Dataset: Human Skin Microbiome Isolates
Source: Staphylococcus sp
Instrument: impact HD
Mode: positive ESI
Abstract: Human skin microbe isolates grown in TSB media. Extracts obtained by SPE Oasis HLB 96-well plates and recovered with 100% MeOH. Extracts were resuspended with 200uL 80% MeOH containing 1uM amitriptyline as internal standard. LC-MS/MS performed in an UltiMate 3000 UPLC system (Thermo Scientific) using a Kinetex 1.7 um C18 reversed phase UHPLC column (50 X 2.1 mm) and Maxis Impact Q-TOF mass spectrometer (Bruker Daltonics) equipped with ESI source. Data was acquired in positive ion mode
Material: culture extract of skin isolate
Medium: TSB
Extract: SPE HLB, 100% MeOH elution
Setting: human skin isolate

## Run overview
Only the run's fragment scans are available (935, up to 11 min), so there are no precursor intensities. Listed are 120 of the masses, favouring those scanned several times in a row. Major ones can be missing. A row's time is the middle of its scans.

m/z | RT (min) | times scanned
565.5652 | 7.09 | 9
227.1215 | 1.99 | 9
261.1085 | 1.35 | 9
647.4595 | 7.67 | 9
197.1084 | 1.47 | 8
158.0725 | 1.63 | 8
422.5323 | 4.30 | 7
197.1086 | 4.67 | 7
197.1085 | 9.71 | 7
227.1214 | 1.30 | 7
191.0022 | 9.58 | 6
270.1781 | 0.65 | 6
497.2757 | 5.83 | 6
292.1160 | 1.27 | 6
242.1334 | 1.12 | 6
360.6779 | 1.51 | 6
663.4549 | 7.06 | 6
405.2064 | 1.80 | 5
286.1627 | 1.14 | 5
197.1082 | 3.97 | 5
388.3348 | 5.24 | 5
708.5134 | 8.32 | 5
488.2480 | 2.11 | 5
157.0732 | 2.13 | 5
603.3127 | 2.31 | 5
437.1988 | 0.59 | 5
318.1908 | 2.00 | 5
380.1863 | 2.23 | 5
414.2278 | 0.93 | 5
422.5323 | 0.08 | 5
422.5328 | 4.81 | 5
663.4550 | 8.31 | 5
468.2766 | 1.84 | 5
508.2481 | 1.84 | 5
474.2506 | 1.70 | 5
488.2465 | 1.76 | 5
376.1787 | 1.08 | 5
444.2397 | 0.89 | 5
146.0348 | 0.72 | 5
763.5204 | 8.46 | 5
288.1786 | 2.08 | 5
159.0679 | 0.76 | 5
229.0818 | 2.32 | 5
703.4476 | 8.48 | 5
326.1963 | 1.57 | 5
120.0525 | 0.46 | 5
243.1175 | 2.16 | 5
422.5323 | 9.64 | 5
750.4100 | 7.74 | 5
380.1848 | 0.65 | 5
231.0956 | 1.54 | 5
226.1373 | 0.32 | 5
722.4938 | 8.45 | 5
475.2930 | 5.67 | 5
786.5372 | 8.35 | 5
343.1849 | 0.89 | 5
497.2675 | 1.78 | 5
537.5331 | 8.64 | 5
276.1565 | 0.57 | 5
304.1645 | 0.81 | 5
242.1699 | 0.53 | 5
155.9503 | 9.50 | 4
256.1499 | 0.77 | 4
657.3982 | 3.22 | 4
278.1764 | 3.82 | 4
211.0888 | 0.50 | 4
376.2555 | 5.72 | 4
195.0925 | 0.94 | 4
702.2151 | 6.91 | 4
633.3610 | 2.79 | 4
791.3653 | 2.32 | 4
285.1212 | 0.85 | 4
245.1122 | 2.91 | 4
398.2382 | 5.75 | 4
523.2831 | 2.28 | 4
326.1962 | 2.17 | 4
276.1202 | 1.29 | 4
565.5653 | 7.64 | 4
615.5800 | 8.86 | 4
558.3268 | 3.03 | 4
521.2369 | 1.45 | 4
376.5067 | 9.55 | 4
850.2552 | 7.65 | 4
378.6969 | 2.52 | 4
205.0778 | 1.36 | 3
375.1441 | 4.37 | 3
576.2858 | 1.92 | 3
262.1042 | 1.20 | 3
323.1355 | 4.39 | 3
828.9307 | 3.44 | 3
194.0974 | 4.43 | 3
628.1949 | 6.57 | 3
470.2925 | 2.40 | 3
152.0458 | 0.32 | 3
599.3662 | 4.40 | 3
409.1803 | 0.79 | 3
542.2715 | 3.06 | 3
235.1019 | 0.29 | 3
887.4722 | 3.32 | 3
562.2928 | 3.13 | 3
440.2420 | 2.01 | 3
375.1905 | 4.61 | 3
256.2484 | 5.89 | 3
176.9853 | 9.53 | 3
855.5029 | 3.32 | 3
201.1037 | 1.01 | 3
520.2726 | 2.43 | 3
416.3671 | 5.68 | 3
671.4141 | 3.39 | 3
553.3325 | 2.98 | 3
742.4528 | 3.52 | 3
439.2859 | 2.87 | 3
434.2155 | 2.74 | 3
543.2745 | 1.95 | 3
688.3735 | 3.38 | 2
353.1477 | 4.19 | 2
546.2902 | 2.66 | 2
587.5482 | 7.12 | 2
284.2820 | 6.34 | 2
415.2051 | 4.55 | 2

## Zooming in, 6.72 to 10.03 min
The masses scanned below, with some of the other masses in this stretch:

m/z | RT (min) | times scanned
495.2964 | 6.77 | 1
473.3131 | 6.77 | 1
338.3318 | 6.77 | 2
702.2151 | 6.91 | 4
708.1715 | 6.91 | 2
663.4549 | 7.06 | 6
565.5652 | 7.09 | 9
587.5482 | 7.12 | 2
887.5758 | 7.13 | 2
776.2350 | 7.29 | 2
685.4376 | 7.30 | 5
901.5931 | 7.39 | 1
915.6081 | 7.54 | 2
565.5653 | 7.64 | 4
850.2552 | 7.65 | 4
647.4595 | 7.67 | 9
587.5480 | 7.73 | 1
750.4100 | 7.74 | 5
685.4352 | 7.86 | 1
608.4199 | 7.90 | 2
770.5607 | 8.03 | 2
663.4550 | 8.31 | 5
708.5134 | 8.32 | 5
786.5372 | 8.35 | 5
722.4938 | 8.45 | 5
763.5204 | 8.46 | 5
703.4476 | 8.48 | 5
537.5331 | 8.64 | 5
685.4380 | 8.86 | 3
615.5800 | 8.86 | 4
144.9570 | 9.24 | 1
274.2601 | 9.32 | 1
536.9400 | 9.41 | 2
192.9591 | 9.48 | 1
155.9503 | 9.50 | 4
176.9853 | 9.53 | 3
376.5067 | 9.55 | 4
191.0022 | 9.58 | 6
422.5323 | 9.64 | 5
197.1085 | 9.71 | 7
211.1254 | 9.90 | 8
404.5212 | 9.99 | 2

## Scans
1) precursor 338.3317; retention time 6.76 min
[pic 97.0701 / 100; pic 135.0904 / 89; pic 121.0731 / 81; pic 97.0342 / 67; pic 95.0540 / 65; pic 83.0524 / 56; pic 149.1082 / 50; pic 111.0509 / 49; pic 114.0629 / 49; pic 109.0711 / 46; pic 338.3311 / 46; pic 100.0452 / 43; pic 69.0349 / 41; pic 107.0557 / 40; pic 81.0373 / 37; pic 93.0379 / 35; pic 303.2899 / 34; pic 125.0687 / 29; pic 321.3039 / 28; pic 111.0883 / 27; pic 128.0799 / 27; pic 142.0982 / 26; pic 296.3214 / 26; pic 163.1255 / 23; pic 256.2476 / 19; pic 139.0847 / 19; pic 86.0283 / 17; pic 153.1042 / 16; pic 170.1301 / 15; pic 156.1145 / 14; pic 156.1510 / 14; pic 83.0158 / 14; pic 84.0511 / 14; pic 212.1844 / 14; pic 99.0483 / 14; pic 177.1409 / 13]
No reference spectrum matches. No formula scored well. Precursor loses NH3 to 321.3039, C2H2O to 296.3214.

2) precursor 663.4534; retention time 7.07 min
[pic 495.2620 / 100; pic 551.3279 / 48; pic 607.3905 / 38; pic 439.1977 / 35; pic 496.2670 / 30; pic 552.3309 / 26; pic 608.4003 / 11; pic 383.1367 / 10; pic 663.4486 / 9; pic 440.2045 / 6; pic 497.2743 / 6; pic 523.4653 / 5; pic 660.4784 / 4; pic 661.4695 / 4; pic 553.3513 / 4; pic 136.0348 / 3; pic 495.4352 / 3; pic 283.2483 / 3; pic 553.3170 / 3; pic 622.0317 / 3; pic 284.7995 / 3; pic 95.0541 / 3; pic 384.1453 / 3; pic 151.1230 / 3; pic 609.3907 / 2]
Ion formula C42H64O4P+; adduct and structure open. A better scan would help confirm this.

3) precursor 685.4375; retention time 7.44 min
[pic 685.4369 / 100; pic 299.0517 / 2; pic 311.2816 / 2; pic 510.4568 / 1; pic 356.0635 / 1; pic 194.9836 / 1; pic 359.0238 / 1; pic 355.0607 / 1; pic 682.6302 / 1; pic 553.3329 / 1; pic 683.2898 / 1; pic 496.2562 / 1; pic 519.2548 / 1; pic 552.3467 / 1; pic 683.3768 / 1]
Ion formula C42H63NaO4P+; adduct and structure open. Another ion of the same compound would help confirm this.

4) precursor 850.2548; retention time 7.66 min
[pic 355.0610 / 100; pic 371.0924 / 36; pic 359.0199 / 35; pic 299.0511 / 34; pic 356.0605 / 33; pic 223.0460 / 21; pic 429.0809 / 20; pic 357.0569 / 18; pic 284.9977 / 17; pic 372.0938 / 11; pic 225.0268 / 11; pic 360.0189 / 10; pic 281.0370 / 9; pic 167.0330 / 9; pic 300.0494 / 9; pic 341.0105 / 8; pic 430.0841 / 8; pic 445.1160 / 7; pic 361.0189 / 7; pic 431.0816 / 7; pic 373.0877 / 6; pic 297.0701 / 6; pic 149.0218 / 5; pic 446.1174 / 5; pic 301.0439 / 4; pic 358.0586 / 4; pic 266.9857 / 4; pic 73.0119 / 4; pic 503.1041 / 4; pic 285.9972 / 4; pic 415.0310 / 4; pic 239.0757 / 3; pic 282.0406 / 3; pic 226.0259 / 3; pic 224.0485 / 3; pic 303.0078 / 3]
Ion formula probably C42H44NO18+. Another ion of the same compound would help confirm this. Confidence 0.76.
Peak assignments:
431.0816 C17H19O13+
429.0809 C21H17O10+
371.0924 C23H15O5+
361.0189 C16H9O10+
360.0189 C12H10NO12+
356.0605 C14H14NO10+
300.0494 C15H10NO6+
225.0268 C9H7NO6+•
167.0330 C8H7O4+

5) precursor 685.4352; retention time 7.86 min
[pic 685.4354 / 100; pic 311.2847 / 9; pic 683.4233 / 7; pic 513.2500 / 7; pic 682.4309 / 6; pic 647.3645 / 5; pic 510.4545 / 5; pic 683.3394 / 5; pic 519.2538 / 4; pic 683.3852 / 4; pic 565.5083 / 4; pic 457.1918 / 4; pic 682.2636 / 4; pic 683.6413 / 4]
Ion formula probably C42H63NaO4P+. Another ion of the same compound would help confirm this.

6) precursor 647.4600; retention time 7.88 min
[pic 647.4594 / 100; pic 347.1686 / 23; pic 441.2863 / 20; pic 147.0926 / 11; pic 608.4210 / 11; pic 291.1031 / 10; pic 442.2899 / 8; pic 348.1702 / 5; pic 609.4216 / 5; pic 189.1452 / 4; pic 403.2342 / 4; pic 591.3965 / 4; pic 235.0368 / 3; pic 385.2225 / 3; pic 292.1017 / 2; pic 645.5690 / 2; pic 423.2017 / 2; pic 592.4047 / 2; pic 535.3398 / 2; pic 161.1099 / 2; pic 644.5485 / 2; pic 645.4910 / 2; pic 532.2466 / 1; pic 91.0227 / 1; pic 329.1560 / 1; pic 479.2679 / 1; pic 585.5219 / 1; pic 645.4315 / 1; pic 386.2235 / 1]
Ion formula probably C42H64O3P+. The call may need more than this one scan.

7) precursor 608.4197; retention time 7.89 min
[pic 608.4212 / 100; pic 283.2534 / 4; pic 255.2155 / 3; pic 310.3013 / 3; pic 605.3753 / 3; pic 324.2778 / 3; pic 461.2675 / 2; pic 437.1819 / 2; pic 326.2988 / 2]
Ion formula probably C31H64NO6P2+. A better scan would help confirm this.

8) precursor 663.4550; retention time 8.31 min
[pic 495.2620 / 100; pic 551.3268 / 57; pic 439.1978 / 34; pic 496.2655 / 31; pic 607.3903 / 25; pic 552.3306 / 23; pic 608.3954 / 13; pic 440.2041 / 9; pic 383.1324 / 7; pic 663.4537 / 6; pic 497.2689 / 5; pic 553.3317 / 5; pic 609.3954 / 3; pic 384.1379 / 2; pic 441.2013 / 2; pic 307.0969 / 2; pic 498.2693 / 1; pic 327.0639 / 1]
Ion formula C42H64O4P+; adduct and structure open. A better scan would help confirm this.

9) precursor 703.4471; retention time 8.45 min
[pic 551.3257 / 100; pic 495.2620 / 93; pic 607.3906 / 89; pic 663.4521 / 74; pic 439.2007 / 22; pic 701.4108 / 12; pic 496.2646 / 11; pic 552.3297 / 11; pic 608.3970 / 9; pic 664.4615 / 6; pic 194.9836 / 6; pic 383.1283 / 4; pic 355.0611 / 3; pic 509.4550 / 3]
Ion formula probably C42H65NaO5P+. Confidence 0.87.
Peak assignments:
551.3257 C32H49NaO4P+
495.2620 C28H41NaO4P+
439.2007 C24H33NaO4P+

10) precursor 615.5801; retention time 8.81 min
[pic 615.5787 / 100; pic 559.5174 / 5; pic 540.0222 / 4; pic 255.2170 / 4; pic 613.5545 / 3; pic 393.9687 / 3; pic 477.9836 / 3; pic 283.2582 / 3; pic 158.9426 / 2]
Likely inorganic or metal-containing ion. Confidence 0.65.

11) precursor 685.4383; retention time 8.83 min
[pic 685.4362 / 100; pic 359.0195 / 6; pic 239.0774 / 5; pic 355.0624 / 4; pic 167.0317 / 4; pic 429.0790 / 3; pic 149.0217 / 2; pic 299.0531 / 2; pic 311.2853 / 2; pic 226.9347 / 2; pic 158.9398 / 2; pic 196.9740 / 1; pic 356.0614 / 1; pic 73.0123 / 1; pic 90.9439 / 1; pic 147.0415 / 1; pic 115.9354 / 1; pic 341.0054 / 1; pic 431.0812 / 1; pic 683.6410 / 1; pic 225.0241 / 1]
Ion formula probably C42H63NaO4P+. Another ion of the same compound would help confirm this.

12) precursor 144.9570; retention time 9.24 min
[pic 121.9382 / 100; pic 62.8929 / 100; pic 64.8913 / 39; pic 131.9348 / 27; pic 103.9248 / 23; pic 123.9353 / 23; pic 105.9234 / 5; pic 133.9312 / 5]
Likely inorganic or metal-containing ion. Confidence 0.80.

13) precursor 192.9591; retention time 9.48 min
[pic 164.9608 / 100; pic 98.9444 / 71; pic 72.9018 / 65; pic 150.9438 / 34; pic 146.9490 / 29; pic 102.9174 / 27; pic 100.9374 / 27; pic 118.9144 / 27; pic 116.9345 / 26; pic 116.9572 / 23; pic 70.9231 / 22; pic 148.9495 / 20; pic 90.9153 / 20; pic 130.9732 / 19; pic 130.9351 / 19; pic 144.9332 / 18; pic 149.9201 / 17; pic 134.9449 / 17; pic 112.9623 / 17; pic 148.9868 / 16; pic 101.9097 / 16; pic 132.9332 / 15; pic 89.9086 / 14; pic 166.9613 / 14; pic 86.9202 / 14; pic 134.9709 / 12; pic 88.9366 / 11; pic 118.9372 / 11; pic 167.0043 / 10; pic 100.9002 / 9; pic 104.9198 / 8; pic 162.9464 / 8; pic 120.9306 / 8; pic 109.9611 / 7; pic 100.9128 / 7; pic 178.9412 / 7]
Likely inorganic or metal-containing ion. Confidence 0.80.

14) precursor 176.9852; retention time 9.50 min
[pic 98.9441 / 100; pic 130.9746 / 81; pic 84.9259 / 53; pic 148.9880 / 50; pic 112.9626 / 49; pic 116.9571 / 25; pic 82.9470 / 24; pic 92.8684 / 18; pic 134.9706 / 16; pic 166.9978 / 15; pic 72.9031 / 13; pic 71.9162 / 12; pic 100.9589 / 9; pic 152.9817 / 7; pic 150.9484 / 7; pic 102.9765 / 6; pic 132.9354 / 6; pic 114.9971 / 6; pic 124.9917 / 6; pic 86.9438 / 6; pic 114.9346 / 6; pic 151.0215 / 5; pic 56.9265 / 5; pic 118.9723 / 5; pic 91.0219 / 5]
Likely inorganic or metal-containing ion. Confidence 0.80.

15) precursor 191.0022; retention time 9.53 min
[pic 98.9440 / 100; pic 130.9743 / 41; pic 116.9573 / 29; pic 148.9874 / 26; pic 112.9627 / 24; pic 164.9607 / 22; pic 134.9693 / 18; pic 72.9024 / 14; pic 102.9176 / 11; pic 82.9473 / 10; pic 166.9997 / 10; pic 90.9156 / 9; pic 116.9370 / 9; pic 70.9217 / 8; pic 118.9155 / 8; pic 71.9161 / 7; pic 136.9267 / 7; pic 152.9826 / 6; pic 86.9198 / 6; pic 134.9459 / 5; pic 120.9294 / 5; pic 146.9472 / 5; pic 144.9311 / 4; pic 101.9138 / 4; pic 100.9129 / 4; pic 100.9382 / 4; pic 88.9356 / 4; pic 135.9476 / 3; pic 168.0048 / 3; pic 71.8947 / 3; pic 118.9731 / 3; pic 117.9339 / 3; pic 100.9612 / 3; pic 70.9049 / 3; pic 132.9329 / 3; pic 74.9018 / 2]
Likely inorganic or metal-containing ion. Confidence 0.80.

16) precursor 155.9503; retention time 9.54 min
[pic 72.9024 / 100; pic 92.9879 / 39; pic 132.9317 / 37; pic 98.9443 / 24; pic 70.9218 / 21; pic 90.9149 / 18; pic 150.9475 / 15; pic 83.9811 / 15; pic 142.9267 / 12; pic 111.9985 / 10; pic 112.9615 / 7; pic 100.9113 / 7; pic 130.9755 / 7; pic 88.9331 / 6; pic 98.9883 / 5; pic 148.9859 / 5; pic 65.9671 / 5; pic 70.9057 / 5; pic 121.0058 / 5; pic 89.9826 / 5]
Likely inorganic or metal-containing ion. Confidence 0.80.

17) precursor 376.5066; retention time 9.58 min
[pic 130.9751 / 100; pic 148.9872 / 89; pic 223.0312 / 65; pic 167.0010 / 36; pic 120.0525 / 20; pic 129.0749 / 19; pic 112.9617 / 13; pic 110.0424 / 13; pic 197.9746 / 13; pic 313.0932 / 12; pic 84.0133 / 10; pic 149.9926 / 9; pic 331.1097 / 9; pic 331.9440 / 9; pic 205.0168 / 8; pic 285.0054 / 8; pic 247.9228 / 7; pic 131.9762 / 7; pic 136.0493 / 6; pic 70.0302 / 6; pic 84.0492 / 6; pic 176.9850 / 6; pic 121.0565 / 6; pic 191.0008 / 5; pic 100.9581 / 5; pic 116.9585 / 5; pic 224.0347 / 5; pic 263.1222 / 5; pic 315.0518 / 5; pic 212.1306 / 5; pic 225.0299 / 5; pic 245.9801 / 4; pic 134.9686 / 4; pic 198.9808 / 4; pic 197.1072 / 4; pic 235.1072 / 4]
Likely inorganic or metal-containing ion. A better scan would help confirm this. Confidence 0.78.

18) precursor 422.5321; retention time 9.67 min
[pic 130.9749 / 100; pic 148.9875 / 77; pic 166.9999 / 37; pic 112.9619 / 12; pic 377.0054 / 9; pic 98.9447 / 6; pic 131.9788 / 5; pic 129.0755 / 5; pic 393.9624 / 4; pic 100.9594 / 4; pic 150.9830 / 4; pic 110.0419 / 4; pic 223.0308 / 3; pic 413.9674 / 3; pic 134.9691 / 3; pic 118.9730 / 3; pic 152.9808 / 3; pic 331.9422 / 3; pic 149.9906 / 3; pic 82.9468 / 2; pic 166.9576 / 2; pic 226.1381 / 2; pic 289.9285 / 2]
Likely inorganic or metal-containing ion. Confidence 0.80.

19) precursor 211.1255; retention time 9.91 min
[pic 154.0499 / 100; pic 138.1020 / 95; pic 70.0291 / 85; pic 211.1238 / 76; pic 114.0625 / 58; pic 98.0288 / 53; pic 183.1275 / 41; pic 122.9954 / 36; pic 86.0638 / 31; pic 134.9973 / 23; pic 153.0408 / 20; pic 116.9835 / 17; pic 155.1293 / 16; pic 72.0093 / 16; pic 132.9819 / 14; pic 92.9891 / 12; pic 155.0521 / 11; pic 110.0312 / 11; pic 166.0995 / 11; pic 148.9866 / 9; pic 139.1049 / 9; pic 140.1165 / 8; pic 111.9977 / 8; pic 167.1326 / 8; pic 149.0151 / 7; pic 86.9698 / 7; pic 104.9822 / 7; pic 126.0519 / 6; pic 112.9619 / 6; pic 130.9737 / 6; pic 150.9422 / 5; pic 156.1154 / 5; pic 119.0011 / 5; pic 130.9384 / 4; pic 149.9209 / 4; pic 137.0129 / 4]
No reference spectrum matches. No formula scored well.

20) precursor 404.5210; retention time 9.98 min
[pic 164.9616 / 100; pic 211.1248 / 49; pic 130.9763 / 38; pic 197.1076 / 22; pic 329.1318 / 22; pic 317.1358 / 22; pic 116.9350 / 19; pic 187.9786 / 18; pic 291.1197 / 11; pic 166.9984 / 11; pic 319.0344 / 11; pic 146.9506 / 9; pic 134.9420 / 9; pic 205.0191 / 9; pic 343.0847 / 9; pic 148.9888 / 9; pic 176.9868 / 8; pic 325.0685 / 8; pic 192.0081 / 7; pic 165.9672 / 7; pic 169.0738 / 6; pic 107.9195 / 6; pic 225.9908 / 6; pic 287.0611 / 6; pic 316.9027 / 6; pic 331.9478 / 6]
Likely inorganic or metal-containing ion. A better scan would help confirm this. Confidence 0.77.

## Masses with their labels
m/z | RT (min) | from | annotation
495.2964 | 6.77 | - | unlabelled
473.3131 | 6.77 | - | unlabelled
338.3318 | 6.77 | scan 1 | unlabelled
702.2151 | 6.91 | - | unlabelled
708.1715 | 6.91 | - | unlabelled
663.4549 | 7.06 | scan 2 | probably C42H64O4P+
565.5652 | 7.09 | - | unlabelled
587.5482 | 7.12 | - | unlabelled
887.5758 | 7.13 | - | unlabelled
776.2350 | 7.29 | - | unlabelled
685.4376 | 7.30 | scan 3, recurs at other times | probably C42H63NaO4P+ (perhaps background, or a peak's tail)
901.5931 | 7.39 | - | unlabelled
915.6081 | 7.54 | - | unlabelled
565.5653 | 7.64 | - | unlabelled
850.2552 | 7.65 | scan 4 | tentatively C42H44NO18+
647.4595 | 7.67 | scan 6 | tentatively C42H64O3P+
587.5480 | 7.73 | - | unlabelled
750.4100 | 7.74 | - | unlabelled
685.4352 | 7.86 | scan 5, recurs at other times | tentatively C42H63NaO4P+ (perhaps background, or a peak's tail)
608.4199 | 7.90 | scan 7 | tentatively C31H64NO6P2+
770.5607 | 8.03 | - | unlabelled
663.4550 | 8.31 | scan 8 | probably C42H64O4P+
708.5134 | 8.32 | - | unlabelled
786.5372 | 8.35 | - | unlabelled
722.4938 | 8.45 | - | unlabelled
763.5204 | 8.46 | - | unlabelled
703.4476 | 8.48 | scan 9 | tentatively C42H65NaO5P+
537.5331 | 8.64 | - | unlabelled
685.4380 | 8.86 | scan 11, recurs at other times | tentatively C42H63NaO4P+ (perhaps background, or a peak's tail)
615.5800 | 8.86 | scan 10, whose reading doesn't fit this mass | unlabelled
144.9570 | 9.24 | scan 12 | probably an inorganic or metal-containing ion
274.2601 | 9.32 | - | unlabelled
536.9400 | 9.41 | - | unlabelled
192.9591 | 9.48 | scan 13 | probably an inorganic or metal-containing ion
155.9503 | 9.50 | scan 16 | probably an inorganic or metal-containing ion
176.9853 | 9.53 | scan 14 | probably an inorganic or metal-containing ion
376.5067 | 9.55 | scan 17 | probably an inorganic or metal-containing ion
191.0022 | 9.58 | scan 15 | probably an inorganic or metal-containing ion
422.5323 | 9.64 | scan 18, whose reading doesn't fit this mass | unlabelled
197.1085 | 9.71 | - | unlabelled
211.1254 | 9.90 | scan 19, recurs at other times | unlabelled (perhaps background, or a peak's tail)
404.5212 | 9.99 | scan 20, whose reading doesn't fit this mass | unlabelled